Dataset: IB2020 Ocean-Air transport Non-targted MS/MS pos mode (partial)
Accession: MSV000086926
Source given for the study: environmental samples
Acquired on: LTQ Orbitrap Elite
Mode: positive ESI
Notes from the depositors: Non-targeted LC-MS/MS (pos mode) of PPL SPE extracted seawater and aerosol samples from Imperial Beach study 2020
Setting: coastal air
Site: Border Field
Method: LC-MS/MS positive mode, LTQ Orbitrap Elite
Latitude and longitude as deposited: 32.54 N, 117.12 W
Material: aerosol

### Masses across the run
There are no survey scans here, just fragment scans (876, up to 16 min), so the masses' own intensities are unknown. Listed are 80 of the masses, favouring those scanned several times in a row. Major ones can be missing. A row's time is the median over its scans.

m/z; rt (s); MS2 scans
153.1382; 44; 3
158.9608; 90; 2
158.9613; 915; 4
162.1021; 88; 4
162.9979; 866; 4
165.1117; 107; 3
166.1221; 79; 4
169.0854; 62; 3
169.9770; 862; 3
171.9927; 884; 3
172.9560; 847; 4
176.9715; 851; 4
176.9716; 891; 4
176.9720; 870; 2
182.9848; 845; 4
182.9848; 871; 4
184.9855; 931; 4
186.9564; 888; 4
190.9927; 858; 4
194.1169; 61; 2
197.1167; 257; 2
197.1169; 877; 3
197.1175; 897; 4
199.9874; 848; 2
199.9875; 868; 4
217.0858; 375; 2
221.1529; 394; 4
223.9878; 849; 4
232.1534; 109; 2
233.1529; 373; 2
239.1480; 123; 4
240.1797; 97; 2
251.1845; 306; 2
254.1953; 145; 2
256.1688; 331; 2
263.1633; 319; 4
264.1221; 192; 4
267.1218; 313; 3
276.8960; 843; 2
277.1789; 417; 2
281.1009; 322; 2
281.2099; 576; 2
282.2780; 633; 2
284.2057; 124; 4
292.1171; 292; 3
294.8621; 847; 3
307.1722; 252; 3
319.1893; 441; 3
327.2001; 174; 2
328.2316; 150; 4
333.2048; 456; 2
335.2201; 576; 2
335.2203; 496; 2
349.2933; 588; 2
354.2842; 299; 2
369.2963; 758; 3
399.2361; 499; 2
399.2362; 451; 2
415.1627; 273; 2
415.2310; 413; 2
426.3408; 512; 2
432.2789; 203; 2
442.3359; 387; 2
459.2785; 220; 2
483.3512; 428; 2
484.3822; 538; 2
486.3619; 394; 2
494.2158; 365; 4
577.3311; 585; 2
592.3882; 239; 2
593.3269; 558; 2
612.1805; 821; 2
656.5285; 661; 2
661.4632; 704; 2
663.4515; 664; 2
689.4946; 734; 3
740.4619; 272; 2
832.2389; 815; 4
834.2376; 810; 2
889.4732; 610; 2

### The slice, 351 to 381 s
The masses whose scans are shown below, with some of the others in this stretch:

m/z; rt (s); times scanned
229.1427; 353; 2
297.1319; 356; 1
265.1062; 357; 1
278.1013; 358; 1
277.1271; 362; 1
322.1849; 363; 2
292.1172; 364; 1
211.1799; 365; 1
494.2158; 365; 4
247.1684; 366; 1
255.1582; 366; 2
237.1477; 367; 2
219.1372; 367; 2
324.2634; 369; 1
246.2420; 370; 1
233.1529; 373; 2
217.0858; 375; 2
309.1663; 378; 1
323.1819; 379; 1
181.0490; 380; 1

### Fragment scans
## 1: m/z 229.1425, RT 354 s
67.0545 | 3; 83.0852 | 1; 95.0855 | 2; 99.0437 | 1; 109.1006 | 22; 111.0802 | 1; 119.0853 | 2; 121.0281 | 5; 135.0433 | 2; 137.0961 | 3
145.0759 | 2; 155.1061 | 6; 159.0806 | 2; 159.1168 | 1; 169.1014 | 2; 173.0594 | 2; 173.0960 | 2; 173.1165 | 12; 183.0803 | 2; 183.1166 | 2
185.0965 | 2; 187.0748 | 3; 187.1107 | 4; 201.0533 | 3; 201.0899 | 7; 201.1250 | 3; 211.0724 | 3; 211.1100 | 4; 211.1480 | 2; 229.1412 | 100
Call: Ion C12H21O4+, likely [M+H]+ of C12H20O4; structure open. (p = 0.71).
Assigned peaks:
  229.1412 C12H21O4+ precursor
  173.1165 C9H17O3+
  159.0806 C11H11O+
  155.1061 C9H15O2+
  137.0961 C9H13O+
  121.0281 C7H5O2+
  119.0853 C9H11+
  111.0802 C7H11O+
  109.1006 C8H13+
  99.0437 C5H7O2+
  95.0855 C7H11+
  83.0852 C6H11+
  67.0545 C5H7+

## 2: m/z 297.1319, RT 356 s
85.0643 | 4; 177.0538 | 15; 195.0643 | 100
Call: Ion C15H21O6+, likely [M+H]+ of C15H20O6; structure open. (p = 0.77).
Assigned peaks:
  195.0643 C10H11O4+
  177.0538 C10H9O3+
  85.0643 C5H9O+

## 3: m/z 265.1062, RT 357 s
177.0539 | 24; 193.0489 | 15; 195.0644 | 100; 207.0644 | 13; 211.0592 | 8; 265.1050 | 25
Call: Composition C14H17O5+; not identified further. (p = 0.99).
Assigned peaks:
  265.1050 C14H17O5+ precursor
  211.0592 C10H11O5+
  207.0644 C11H11O4+
  195.0644 C10H11O4+
  193.0489 C10H9O4+
  177.0539 C10H9O3+

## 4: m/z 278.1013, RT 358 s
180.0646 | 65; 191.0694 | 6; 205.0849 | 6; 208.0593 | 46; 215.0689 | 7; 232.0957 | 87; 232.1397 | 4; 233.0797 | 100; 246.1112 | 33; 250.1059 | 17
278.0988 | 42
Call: Composition C14H16NO5+; not identified further. (p = 0.99).
Assigned peaks:
  278.0988 C14H16NO5+ precursor
  250.1059 C13H16NO4+
  233.0797 C13H13O4+
  232.0957 C13H14NO3+
  215.0689 C13H11O3+
  208.0593 C10H10NO4+
  205.0849 C12H13O3+
  191.0694 C11H11O3+
  180.0646 C9H10NO3+

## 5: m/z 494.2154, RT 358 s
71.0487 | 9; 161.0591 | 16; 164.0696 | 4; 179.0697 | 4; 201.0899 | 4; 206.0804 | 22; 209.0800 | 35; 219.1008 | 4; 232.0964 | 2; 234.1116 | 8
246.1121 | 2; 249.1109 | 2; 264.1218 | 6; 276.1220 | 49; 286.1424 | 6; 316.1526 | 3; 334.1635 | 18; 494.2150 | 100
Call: Tentative composition C28H32NO7+. (p = 0.77).
Assigned peaks:
  494.2150 C28H32NO7+ precursor
  334.1635 C18H24NO5+
  316.1526 C18H22NO4+
  286.1424 C17H20NO3+
  276.1220 C15H18NO4+
  264.1218 C14H18NO4+
  249.1109 C14H17O4+
  246.1121 C14H16NO3+
  234.1116 C13H16NO3+
  232.0964 C13H14NO3+
  219.1008 C13H15O3+
  209.0800 C11H13O4+
  206.0804 C11H12NO3+
  201.0899 C13H13O2+
  179.0697 C10H11O3+
  164.0696 C9H10NO2+
  161.0591 C10H9O2+
  71.0487 C4H7O+

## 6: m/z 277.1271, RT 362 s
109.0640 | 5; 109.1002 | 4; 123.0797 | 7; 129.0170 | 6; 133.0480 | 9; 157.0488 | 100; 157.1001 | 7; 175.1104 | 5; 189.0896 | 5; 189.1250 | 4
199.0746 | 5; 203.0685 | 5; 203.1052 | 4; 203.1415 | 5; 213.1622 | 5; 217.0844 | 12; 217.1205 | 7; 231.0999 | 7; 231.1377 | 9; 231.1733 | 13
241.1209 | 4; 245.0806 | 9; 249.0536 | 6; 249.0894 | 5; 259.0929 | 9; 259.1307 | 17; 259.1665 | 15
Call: [M+H]+ of C12H20O7; best candidate, uncertain: Triethyl citrate, CCOC(=O)CC(O)(CC(=O)OCC)C(=O)OCC. (p = 0.58).
Chance of each structure for C12H20O7 [M+H]+:
  Triethyl citrate, CCOC(=O)CC(O)(CC(=O)OCC)C(=O)OCC 0.58
  triethyl 1-hydroxypropane-1,2,3-tricarboxylate, CCOC(=O)CC(C(=O)OCC)C(O)C(=O)OCC 0.06
  other 0.36
Assigned peaks:
  157.0488 C7H9O4+
  133.0480 C5H9O4+
  129.0170 C5H5O4+
  123.0797 C8H11O+
  109.1002 C8H13+
  109.0640 C7H9O+

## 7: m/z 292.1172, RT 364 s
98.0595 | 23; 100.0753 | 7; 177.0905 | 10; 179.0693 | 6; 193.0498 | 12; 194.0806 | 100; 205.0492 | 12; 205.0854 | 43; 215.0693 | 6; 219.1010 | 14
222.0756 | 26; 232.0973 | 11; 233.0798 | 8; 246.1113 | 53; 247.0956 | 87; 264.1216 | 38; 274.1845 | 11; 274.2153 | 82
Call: Ion C15H18NO5+, likely [M+H]+ of C15H17NO5; structure open. (p = 0.87).
Assigned peaks:
  264.1216 C14H18NO4+
  247.0956 C14H15O4+
  246.1113 C14H16NO3+
  233.0798 C13H13O4+
  222.0756 C11H12NO4+
  219.1010 C13H15O3+
  215.0693 C13H11O3+
  205.0854 C12H13O3+
  205.0492 C11H9O4+
  194.0806 C10H12NO3+
  179.0693 C10H11O3+
  177.0905 C11H13O2+
  100.0753 C5H10NO+
  98.0595 C5H8NO+

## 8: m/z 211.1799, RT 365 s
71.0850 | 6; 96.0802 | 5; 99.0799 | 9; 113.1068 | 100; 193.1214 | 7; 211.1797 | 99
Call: Ion C12H23N2O+, likely [M+H]+ of C12H22N2O; structure open. (p = 0.91).
Chance of each structure for C12H22N2O [M+H]+:
  N-(5-cyanopentyl)hexanamide, CCCCCC(=O)NCCCCCC#N 0.34
  CC(C)(C)CC(=O)N1CCC2CNCC21 0.04
  N-(cyclohexylideneamino)hexanamide, CCCCCC(=O)NN=C1CCCCC1 0.04
  other 0.58
Assigned peaks:
  211.1797 C12H23N2O+ precursor
  113.1068 C6H13N2+
  99.0799 C6H11O+
  96.0802 C6H10N+
  71.0850 C5H11+

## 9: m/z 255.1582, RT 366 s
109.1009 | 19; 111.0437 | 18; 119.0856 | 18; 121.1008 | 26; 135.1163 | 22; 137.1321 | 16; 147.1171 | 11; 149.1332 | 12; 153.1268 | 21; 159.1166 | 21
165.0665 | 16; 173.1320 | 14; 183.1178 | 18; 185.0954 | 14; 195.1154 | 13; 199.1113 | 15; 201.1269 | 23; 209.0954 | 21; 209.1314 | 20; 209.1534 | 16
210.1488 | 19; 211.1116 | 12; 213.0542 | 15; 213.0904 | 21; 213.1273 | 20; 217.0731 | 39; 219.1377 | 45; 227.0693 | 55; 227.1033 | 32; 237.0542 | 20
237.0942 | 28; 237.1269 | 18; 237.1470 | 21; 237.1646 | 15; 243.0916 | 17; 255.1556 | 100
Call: Ion C14H23O4+, likely [M+H]+ of C14H22O4; structure open.

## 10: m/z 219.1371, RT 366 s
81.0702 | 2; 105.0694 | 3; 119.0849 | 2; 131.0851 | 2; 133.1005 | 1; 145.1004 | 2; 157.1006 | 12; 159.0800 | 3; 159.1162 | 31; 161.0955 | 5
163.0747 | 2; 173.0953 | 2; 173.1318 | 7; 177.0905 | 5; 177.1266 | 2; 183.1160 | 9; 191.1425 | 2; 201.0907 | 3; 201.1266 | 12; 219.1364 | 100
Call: Composition C14H19O2+; not identified further. (p = 1.00).
Assigned peaks:
  219.1364 C14H19O2+ precursor
  201.1266 C14H17O+
  191.1425 C13H19O+
  183.1160 C14H15+
  177.1266 C12H17O+
  177.0905 C11H13O2+
  173.1318 C13H17+
  173.0953 C12H13O+
  163.0747 C10H11O2+
  161.0955 C11H13O+
  159.1162 C12H15+
  159.0800 C11H11O+
  157.1006 C12H13+
  145.1004 C11H13+
  133.1005 C10H13+
  131.0851 C10H11+
  119.0849 C9H11+
  105.0694 C8H9+
  81.0702 C6H9+

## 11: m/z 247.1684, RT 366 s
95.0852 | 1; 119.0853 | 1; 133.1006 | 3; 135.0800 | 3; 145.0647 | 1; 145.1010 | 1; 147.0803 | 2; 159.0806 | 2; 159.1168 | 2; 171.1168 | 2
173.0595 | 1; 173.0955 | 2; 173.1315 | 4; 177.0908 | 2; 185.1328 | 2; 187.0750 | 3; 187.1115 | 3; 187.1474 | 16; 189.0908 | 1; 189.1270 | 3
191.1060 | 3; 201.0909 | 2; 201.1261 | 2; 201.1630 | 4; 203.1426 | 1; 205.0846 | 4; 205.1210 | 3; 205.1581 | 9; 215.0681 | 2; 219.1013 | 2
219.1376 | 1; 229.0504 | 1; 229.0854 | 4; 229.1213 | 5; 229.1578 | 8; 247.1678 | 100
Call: Composition C16H23O2+; not identified further. (p = 1.00).
Assigned peaks:
  247.1678 C16H23O2+ precursor
  229.1578 C16H21O+
  219.1376 C14H19O2+
  205.1581 C14H21O+
  205.1210 C13H17O2+
  203.1426 C14H19O+
  201.1630 C15H21+
  201.1261 C14H17O+
  191.1060 C12H15O2+
  189.1270 C13H17O+
  189.0908 C12H13O2+
  187.1474 C14H19+
  187.1115 C13H15O+
  177.0908 C11H13O2+
  173.1315 C13H17+
  173.0955 C12H13O+
  171.1168 C13H15+
  159.1168 C12H15+
  159.0806 C11H11O+
  147.0803 C10H11O+
  145.1010 C11H13+
  145.0647 C10H9O+
  135.0800 C9H11O+
  133.1006 C10H13+
  119.0853 C9H11+
  95.0852 C7H11+

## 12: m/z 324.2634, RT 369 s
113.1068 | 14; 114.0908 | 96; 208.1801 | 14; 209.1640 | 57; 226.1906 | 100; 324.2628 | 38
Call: Ion C18H34N3O2+, likely [M+H]+ of C18H33N3O2; structure open. (p = 0.76).
Chance of each structure for C18H33N3O2 [M+H]+:
  CCCCCC(=O)NCCCCCC(=O)NCCCCCC#N (in silico) 0.10
  other 0.90
Assigned peaks:
  324.2628 C18H34N3O2+ precursor
  226.1906 C12H24N3O+
  209.1640 C12H21N2O+
  208.1801 C12H22N3+
  114.0908 C6H12NO+
  113.1068 C6H13N2+

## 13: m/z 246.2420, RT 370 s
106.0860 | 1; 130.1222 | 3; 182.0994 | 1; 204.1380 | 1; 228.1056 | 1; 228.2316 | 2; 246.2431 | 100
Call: Composition C14H32NO2+; not identified further. (p = 1.00).
Chance of each structure for C14H28O2 [M+NH4]+:
  Myristic acid, CCCCCCCCCCCCCC(=O)O 0.21
  other 0.79
Assigned peaks:
  246.2431 C14H32NO2+ precursor
  228.2316 C14H30NO+
  130.1222 C7H16NO+
  106.0860 C4H12NO2+

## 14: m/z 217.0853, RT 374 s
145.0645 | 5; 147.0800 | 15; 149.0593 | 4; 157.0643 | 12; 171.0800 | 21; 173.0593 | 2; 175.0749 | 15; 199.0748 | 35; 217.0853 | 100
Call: Ion C13H13O3+, likely [M+H]+ of C13H12O3; structure open. (p = 0.86).
Assigned peaks:
  217.0853 C13H13O3+ precursor
  199.0748 C13H11O2+
  175.0749 C11H11O2+
  173.0593 C11H9O2+
  171.0800 C12H11O+
  157.0643 C11H9O+
  149.0593 C9H9O2+
  147.0800 C10H11O+
  145.0645 C10H9O+

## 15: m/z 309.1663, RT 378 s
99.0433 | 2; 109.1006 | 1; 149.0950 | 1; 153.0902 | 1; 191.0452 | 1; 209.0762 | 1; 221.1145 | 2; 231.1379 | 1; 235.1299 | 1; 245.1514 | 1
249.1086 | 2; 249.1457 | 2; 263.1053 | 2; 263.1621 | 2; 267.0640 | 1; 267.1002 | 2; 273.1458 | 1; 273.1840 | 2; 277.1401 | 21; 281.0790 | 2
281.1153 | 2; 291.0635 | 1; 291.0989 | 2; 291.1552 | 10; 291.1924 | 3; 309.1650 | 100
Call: Tentative composition C15H26NaO5+. (p = 0.57).
Assigned peaks:
  309.1650 C15H26NaO5+ precursor
  291.1552 C15H24NaO4+
  277.1401 C14H22NaO4+
  249.1457 C13H22NaO3+
  249.1086 C12H18NaO4+
  235.1299 C12H20NaO3+
  231.1379 C15H19O2+
  221.1145 C11H18NaO3+
  153.0902 C9H13O2+
  149.0950 C10H13O+
  109.1006 C8H13+
  99.0433 C5H7O2+

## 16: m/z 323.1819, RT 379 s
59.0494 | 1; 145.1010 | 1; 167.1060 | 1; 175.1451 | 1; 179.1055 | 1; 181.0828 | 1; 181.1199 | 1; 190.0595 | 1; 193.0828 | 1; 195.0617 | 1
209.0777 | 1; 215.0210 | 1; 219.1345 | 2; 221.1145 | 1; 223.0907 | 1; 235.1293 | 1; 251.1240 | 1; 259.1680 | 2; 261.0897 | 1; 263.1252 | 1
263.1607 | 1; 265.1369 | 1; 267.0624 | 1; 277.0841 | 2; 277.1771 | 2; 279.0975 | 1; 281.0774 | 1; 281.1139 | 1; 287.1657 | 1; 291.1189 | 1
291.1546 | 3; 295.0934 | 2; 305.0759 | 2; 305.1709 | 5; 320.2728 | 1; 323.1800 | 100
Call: Tentative composition C16H28NaO5+. (p = 0.57).
Assigned peaks:
  323.1800 C16H28NaO5+ precursor
  305.1709 C16H26NaO4+
  291.1546 C15H24NaO4+
  277.1771 C15H26NaO3+
  263.1607 C14H24NaO3+
  251.1240 C12H20NaO4+
  235.1293 C12H20NaO3+
  221.1145 C11H18NaO3+
  219.1345 C12H20NaO2+
  209.0777 C9H14NaO4+
  195.0617 C8H12NaO4+
  193.0828 C9H14NaO3+
  181.1199 C9H18NaO2+
  181.0828 C8H14NaO3+
  179.1055 C11H15O2+
  167.1060 C10H15O2+
  145.1010 C11H13+
  59.0494 C3H7O+

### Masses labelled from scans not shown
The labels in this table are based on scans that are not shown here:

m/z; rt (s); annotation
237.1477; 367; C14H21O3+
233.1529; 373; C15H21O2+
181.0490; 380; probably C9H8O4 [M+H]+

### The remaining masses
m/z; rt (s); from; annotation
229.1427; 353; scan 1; probably C12H20O4 [M+H]+
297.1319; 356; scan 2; probably C15H20O6 [M+H]+
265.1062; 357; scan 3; C14H17O5+
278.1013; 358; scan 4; C14H16NO5+
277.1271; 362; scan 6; tentatively Triethyl citrate, C12H20O7 [M+H]+, usually a lab contaminant
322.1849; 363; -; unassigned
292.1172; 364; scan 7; probably C15H17NO5 [M+H]+
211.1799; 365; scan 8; probably C12H22N2O [M+H]+
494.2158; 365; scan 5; tentatively C28H32NO7+
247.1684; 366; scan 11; C16H23O2+
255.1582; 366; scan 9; probably C14H22O4 [M+H]+
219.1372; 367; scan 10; C14H19O2+
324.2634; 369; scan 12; probably C18H33N3O2 [M+H]+
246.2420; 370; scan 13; C14H32NO2+
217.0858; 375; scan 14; probably C13H12O3 [M+H]+
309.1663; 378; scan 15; tentatively C15H26NaO5+
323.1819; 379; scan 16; tentatively C16H28NaO5+